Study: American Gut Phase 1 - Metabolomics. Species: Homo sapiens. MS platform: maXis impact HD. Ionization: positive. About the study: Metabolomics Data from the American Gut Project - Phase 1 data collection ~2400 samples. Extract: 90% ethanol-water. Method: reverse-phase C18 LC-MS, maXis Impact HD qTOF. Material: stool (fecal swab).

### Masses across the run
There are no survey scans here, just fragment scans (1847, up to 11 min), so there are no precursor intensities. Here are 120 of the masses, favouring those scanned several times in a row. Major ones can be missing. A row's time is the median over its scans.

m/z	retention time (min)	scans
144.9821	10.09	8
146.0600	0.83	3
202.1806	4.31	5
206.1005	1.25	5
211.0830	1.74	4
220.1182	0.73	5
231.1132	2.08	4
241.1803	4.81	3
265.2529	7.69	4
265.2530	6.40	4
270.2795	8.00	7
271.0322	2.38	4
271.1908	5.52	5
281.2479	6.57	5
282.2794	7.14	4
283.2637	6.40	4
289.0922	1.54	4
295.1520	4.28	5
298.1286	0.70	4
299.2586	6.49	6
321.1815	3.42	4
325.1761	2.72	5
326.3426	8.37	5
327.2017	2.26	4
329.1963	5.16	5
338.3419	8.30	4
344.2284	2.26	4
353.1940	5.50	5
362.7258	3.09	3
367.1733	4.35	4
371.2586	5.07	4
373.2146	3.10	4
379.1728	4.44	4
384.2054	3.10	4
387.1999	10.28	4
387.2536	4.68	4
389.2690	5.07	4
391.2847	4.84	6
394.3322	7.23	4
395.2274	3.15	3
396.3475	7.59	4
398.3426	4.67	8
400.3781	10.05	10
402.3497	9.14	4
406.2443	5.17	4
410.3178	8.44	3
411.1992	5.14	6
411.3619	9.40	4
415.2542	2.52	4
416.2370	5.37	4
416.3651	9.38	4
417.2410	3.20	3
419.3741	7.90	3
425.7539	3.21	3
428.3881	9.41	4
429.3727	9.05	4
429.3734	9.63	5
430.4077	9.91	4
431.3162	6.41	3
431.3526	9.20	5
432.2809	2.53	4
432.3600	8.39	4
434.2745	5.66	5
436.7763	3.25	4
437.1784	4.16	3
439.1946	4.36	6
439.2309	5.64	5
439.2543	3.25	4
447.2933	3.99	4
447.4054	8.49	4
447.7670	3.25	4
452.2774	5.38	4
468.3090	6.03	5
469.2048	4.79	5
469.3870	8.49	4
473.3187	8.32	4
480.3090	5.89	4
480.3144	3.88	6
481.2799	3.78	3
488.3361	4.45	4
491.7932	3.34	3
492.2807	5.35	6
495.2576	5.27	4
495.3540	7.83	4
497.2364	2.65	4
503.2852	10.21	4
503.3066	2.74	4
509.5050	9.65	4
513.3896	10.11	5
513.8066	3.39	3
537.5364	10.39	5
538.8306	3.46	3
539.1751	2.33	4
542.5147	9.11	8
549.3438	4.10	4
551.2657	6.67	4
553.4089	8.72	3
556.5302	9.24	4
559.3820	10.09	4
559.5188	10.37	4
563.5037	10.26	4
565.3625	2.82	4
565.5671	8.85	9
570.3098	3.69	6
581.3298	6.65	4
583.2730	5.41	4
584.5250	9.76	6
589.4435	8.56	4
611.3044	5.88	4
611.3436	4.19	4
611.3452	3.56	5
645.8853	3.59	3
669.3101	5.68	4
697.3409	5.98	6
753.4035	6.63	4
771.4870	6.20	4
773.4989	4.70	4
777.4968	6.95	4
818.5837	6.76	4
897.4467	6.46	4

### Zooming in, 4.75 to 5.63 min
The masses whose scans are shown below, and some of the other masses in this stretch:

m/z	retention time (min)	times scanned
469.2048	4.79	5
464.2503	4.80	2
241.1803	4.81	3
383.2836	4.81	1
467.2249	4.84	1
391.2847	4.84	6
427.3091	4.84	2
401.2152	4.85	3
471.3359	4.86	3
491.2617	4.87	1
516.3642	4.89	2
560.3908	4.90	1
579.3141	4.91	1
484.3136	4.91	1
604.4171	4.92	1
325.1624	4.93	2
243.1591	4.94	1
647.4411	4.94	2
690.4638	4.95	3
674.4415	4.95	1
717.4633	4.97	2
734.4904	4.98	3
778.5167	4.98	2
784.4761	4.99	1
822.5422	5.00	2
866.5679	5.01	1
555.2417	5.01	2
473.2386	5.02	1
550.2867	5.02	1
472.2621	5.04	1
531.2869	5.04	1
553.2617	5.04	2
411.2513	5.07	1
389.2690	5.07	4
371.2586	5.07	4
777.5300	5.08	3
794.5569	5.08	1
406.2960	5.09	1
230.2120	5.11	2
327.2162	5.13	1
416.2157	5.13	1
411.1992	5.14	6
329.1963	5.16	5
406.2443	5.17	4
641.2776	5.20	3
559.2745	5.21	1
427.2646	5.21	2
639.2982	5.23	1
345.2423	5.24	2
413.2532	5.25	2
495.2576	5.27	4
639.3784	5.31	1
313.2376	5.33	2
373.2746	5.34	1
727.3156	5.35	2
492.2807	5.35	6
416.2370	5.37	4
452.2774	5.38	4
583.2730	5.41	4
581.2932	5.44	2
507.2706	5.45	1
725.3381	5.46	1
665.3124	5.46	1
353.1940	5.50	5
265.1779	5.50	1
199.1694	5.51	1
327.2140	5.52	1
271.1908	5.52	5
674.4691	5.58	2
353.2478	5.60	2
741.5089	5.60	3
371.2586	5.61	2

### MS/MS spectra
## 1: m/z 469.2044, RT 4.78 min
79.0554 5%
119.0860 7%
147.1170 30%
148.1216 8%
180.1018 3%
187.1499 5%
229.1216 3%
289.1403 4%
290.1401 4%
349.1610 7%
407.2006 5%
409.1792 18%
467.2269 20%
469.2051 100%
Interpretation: The ion is C21H34NaO10+. A better scan would help confirm this.

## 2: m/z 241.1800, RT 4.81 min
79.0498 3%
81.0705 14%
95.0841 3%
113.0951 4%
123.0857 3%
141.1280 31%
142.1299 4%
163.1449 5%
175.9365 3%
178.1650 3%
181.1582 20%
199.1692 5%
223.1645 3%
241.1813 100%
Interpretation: The ion is C14H25O3+. A better scan would help confirm this.
Peak formulas, by exact mass: m/z 81.0705 C6H9+; m/z 141.1280 C9H17O+; m/z 181.1582 C12H21O+ (loss of C2H4O2); m/z 199.1692 C12H23O2+ (loss of C2H2O); m/z 241.1813 C14H25O3+ precursor

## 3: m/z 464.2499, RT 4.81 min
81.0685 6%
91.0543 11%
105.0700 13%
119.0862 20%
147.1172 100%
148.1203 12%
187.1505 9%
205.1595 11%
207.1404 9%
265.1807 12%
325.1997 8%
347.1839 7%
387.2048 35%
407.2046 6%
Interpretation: Ion formula probably C21H38NO10+.
Peak formulas, by exact mass: m/z 91.0543 C7H7+; m/z 105.0700 C8H9+; m/z 119.0862 C9H11+; m/z 147.1172 C11H15+; m/z 205.1595 C14H21O+; m/z 265.1807 C16H25O3+

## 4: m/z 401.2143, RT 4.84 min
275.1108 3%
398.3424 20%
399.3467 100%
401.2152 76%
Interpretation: The ion is C18H34NaO8+. A better scan would help confirm this.

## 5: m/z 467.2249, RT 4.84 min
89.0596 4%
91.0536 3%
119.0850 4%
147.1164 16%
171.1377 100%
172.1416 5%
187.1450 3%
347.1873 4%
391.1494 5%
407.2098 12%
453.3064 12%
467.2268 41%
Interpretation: Ion formula probably C22H36NaO9+. A better scan would help confirm this.
Peak formulas, by exact mass: m/z 89.0596 C4H9O2+; m/z 147.1164 C11H15+; m/z 171.1377 C10H19O2+; m/z 467.2268 C22H36NaO9+ precursor

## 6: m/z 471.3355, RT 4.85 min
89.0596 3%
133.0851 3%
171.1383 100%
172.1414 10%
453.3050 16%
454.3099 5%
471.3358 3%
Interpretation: Fragments with one fitting formula: 171.1383 C10H19O2+. Ranked ion formulas (unconfirmed): C24H47N4O3S+ 0.21. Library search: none.

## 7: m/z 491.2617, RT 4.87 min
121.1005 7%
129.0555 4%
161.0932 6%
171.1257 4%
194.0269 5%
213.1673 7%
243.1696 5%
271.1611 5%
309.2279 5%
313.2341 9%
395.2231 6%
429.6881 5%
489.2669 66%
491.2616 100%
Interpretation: Ion formula probably C25H40NaO8+.

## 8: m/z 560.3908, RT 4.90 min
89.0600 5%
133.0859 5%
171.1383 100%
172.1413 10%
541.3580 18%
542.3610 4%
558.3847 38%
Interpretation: Fragments with one fitting formula: 171.1383 C10H19O2+, 133.0859 C6H13O3+, 89.0600 C4H9O2+. No confident formula. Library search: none.

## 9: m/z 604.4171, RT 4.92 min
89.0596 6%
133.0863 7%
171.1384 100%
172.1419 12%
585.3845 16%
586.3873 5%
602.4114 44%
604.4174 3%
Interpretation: Fragments with one fitting formula: 171.1384 C10H19O2+, 133.0863 C6H13O3+, 89.0596 C4H9O2+. No confident formula. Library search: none.

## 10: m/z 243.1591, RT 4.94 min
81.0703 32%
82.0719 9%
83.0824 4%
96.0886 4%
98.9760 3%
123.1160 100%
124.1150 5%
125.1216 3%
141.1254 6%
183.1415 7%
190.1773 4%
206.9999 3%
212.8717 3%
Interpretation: C13H23O4+; most likely C13H22O4 as [M+H]+. No structure assigned. A better scan would help confirm this.
Peak formulas, by exact mass: m/z 81.0703 C6H9+; m/z 123.1160 C9H15+

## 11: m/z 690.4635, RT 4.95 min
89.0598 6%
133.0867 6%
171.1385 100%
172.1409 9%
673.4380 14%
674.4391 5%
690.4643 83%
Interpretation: Likely CCCCCCCC(=O)OCCOCCOCCOCCOCCOCCOCCOCCOCCOCCOCCOCCO (C32H64O14, [M+NH4]+).
Peak formulas, by exact mass: m/z 89.0598 C4H9O2+ (piece *CCOCCO); m/z 133.0867 C6H13O3+ (piece *CCOCCOCCO); m/z 171.1385 C10H19O2+ (piece *CCOC(=O)CCCCCCC); m/z 673.4380 C32H65O14+ (loss of NH3); m/z 690.4643 C32H68NO14+ precursor
Possible structures for C32H64O14 [M+NH4]+ (probability): CCCCCCCC(=O)OCCOCCOCCOCCOCCOCCOCCOCCOCCOCCOCCOCCO, p=0.78; something else, p=0.22

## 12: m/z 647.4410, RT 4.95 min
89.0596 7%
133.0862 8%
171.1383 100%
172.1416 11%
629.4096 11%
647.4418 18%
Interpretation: Fragments with one fitting formula: 171.1383 C10H19O2+, 133.0862 C6H13O3+, 89.0596 C4H9O2+. Ranked ion formulas (unconfirmed): C40H59N2O5+ 0.14. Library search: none.

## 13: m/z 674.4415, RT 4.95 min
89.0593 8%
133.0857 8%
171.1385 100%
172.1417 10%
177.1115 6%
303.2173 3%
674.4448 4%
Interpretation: Fragments with one fitting formula: 171.1385 C10H19O2+, 133.0857 C6H13O3+, 89.0593 C4H9O2+. No confident formula. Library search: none.

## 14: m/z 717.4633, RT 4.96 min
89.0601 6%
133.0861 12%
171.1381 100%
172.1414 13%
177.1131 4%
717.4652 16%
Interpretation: Likely CCCCCCCC(=O)OCCOCCOCCOCCOCCOCCOCCOCCOCCOCCOCCOCCOCCO (C34H68O15, [M+H]+).
Peak formulas, by exact mass: m/z 89.0601 C4H9O2+ (piece *CCOCCO); m/z 133.0861 C6H13O3+ (piece *CCOCCOCCO); m/z 171.1381 C10H19O2+ (piece *CCOC(=O)CCCCCCC); m/z 717.4652 C34H69O15+ precursor
Possible structures for C34H68O15 [M+H]+ (probability): CCCCCCCC(=O)OCCOCCOCCOCCOCCOCCOCCOCCOCCOCCOCCOCCOCCO, p=0.75; something else, p=0.25

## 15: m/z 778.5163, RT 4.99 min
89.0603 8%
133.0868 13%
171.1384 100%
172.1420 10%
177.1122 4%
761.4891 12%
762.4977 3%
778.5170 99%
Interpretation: Likely CCCCCCCC(=O)OCCOCCOCCOCCOCCOCCOCCOCCOCCOCCOCCOCCOCCOCCO (C36H72O16, [M+NH4]+).
Peak formulas, by exact mass: m/z 89.0603 C4H9O2+ (piece *CCOCCO); m/z 133.0868 C6H13O3+ (piece *CCOCCOCCO); m/z 171.1384 C10H19O2+ (piece *CCOC(=O)CCCCCCC); m/z 761.4891 C36H73O16+ (loss of NH3); m/z 778.5170 C36H76NO16+ precursor
Possible structures for C36H72O16 [M+NH4]+ (probability): CCCCCCCC(=O)OCCOCCOCCOCCOCCOCCOCCOCCOCCOCCOCCOCCOCCOCCO, p=0.72; CCCCC(CC)C(=O)OCCOCCOCCOCCOCCOCCOCCOCCOCCOCCOCCOCCOCCOCCO, p=0.04; something else, p=0.24

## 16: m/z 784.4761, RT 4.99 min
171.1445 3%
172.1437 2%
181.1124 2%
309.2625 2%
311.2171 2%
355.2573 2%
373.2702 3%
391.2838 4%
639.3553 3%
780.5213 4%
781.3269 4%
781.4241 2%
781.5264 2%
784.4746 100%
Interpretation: Ion formula probably C36H72NaO16+. What was isolated is the M+1 isotope of that ion.

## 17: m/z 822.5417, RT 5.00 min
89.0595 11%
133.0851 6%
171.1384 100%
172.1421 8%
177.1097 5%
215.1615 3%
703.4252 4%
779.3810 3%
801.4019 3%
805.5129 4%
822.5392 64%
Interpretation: Ion formula probably C38H80NO17+. This ion alone may not settle the call.
Peak formulas, by exact mass: m/z 89.0595 C4H9O2+; m/z 133.0851 C6H13O3+; m/z 171.1384 C10H19O2+; m/z 822.5392 C38H80NO17+ precursor

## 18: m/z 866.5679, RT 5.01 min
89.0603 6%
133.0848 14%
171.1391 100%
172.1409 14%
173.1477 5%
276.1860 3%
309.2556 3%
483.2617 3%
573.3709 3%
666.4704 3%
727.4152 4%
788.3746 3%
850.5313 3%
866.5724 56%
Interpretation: [M+NH4]+ of C40H80O18; best candidate, uncertain: CCCCCCCC(=O)OCCOCCOCCOCCOCCOCCOCCOCCOCCOCCOCCOCCOCCOCCOCCOCCO. A better scan would help confirm this.
Peak formulas, by exact mass: m/z 89.0603 C4H9O2+; m/z 171.1391 C10H19O2+; m/z 866.5724 C40H84NO18+ precursor
Possible structures for C40H80O18 [M+NH4]+ (probability): CCCCCCCC(=O)OCCOCCOCCOCCOCCOCCOCCOCCOCCOCCOCCOCCOCCOCCOCCOCCO, p=0.68; something else, p=0.32

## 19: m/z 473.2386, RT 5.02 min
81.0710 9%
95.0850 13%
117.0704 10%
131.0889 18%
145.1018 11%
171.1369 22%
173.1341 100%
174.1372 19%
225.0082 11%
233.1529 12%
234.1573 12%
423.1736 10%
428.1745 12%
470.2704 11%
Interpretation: Ion formula probably C23H37O10+.

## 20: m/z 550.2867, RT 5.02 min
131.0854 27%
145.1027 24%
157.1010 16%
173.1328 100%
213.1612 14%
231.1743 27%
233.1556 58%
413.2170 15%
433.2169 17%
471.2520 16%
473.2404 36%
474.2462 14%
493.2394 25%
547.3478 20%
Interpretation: Ion formula probably C25H44NO12+. A better scan would help confirm this.
Peak formulas, by exact mass: m/z 131.0854 C10H11+; m/z 157.1010 C12H13+; m/z 173.1328 C13H17+; m/z 231.1743 C16H23O+; m/z 413.2170 C21H33O8+

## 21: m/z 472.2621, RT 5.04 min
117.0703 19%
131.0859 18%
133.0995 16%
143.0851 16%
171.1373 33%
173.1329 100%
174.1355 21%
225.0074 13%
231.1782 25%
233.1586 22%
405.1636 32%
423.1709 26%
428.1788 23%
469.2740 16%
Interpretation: Fragments with one fitting formula: 173.1329 C13H17+, 143.0851 C11H11+, 131.0859 C10H11+, 117.0703 C9H9+. No confident formula. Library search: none.

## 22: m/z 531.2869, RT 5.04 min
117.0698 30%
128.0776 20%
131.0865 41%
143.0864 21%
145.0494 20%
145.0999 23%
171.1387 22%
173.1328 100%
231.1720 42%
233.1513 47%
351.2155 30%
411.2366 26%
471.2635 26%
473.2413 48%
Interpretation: Fragments with one fitting formula: 173.1328 C13H17+, 171.1387 C10H19O2+, 117.0698 C9H9+. No confident formula. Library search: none.

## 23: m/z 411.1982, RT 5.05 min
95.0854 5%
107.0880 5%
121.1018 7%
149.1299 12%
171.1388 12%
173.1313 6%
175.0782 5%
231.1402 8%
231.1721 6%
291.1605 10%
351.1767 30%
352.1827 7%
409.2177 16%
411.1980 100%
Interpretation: The ion is C19H32NaO8+. A better scan would help confirm this.

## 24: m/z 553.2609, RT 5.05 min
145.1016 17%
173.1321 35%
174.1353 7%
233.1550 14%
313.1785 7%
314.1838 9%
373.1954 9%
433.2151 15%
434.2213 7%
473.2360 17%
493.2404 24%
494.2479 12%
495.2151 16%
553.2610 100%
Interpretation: The ion is C26H42NaO11+. A better scan would help confirm this.

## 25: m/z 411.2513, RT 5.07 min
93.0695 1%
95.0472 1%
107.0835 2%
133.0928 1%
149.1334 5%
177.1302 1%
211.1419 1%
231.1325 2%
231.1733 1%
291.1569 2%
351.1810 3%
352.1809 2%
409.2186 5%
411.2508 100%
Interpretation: Ion formula probably C24H36NaO4+. A better scan would help confirm this.

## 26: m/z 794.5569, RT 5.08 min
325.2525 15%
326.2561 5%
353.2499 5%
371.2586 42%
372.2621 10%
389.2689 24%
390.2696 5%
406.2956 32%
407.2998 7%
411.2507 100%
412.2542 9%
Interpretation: Ion formula probably C48H76NO8+. This ion alone may not settle the call.
Peak formulas, by exact mass: m/z 325.2525 C23H33O+; m/z 371.2586 C24H35O3+; m/z 389.2689 C24H37O4+; m/z 406.2956 C24H40NO4+

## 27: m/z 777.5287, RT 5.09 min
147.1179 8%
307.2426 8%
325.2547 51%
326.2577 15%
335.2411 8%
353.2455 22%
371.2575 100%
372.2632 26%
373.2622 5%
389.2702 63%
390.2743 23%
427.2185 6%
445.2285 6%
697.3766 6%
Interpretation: Ion formula probably C48H73O8+. A better scan would help confirm this.
Peak formulas, by exact mass: m/z 147.1179 C11H15+; m/z 307.2426 C23H31+; m/z 371.2575 C24H35O3+; m/z 389.2702 C24H37O4+

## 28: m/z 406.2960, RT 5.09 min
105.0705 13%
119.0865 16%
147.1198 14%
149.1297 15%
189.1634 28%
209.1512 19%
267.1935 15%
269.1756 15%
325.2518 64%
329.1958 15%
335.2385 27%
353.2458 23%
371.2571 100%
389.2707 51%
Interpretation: C24H40NO4+; most likely C24H36O4 as [M+NH4]+. No structure assigned.

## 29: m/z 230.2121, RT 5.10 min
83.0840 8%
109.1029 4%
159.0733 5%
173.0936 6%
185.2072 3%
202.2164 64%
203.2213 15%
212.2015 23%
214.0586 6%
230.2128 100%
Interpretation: The ion is C13H28NO2+. A better scan would help confirm this.
Peak formulas, by exact mass: m/z 202.2164 C12H28NO+ (loss of CO); m/z 212.2015 C13H26NO+ (loss of H2O); m/z 230.2128 C13H28NO2+ precursor

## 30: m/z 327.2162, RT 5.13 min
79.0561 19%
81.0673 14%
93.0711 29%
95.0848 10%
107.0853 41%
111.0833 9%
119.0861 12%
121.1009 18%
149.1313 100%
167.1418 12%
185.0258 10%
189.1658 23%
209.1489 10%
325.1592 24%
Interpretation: Ion formula probably C18H31O5+. A better scan would help confirm this.

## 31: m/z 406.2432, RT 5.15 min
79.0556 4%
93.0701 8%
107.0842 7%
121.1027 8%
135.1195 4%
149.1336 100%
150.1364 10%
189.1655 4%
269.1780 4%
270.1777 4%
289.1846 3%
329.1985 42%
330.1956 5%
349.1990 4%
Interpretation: Ion formula probably C19H36NO8+. A better scan would help confirm this.

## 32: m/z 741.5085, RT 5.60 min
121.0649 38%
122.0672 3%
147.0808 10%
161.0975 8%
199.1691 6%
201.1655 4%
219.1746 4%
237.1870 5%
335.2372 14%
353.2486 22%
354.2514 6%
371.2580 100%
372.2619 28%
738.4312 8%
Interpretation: The ion is C48H69O6+.
Peak formulas, by exact mass: m/z 121.0649 C8H9O+; m/z 147.0808 C10H11O+; m/z 199.1691 C12H23O2+; m/z 219.1746 C15H23O+; m/z 335.2372 C24H31O+; m/z 353.2486 C24H33O2+; m/z 371.2580 C24H35O3+

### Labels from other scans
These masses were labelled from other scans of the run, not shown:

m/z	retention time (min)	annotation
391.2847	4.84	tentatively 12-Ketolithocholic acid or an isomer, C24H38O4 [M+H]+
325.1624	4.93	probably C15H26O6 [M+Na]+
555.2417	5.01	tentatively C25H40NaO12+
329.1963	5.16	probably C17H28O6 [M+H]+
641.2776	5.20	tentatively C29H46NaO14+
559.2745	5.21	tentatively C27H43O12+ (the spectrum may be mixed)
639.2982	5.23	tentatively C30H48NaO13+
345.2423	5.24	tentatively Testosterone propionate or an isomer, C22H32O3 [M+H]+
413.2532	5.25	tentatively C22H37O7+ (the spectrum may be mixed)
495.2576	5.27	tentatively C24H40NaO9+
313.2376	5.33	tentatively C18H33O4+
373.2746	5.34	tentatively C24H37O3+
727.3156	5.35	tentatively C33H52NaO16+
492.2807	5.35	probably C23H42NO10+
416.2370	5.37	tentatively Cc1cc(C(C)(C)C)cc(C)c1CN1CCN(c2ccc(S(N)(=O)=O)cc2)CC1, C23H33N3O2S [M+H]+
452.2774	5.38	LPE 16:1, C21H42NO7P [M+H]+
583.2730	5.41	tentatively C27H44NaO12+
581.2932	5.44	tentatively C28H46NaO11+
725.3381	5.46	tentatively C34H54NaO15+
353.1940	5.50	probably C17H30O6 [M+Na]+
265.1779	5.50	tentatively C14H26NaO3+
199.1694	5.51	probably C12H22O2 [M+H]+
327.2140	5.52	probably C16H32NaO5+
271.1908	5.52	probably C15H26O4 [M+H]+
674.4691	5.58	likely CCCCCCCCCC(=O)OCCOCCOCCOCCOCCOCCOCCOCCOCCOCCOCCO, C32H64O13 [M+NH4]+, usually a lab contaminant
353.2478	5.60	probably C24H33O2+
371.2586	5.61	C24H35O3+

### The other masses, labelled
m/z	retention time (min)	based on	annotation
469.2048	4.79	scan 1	probably C21H34NaO10+
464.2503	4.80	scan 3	tentatively C21H38NO10+
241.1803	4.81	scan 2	probably C14H25O3+
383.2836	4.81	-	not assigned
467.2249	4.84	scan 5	tentatively C22H36NaO9+
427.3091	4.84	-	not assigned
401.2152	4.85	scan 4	probably C18H34NaO8+
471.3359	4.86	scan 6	not assigned
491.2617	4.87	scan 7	tentatively C25H40NaO8+
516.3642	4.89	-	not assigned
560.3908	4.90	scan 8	not assigned
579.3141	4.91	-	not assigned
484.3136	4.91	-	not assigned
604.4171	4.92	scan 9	not assigned
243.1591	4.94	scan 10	probably C13H22O4 [M+H]+
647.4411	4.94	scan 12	not assigned
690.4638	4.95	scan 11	likely CCCCCCCC(=O)OCCOCCOCCOCCOCCOCCOCCOCCOCCOCCOCCOCCO, C32H64O14 [M+NH4]+, usually a lab contaminant
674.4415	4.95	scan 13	not assigned
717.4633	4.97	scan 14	likely CCCCCCCC(=O)OCCOCCOCCOCCOCCOCCOCCOCCOCCOCCOCCOCCOCCO, C34H68O15 [M+H]+, usually a lab contaminant
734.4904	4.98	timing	probably [M+NH4]+ of the molecule that gives 717.4633 (C34H68O15), usually a lab contaminant
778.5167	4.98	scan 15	likely CCCCCCCC(=O)OCCOCCOCCOCCOCCOCCOCCOCCOCCOCCOCCOCCOCCOCCO, C36H72O16 [M+NH4]+, usually a lab contaminant
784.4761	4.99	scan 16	perhaps an isotope peak of C36H72NaO16+
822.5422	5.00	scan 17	tentatively C38H80NO17+, in a PEG-type series, so probably a contaminant
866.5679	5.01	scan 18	tentatively CCCCCCCC(=O)OCCOCCOCCOCCOCCOCCOCCOCCOCCOCCOCCOCCOCCOCCOCCOCCO, C40H80O18 [M+NH4]+, usually a lab contaminant
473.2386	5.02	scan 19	tentatively C23H37O10+
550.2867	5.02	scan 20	tentatively C25H44NO12+
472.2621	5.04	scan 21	not assigned
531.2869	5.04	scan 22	not assigned
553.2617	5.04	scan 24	probably C26H42NaO11+
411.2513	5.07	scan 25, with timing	probably [M+Na]+ of the molecule that gives 406.2960 (C24H36O4)
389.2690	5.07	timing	probably [M+H]+ of the molecule that gives 406.2960 (C24H36O4)
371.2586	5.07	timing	probably [M+H-H2O]+ of the molecule that gives 406.2960 (C24H36O4)
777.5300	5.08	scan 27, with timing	probably [2M+H]+ of the molecule that gives 406.2960 (C24H36O4)
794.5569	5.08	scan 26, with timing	probably [2M+NH4]+ of the molecule that gives 406.2960 (C24H36O4)
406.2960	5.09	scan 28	probably C24H36O4 [M+NH4]+
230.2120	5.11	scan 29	probably C13H28NO2+
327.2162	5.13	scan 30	tentatively C18H31O5+
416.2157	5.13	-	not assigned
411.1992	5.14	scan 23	probably C19H32NaO8+
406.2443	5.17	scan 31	tentatively C19H36NO8+
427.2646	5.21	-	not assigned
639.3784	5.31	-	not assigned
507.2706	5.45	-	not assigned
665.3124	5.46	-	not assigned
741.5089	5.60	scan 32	C48H69O6+

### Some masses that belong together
- At 4.97 min, 2 masses probably come from one molecule, likely CCCCCCCC(=O)OCCOCCOCCOCCOCCOCCOCCOCCOCCOCCOCCOCCOCCO (C34H68O15), usually a lab contaminant: 717.4633 [M+H]+ and 734.4904 [M+NH4]+.
- At 5.09 min, 6 masses probably come from one molecule, C24H36O4: 406.2960 [M+NH4]+, 389.2690 [M+H]+, 411.2513 [M+Na]+, 371.2586 [M+H-H2O]+, 777.5300 [2M+H]+ and 794.5569 [2M+NH4]+.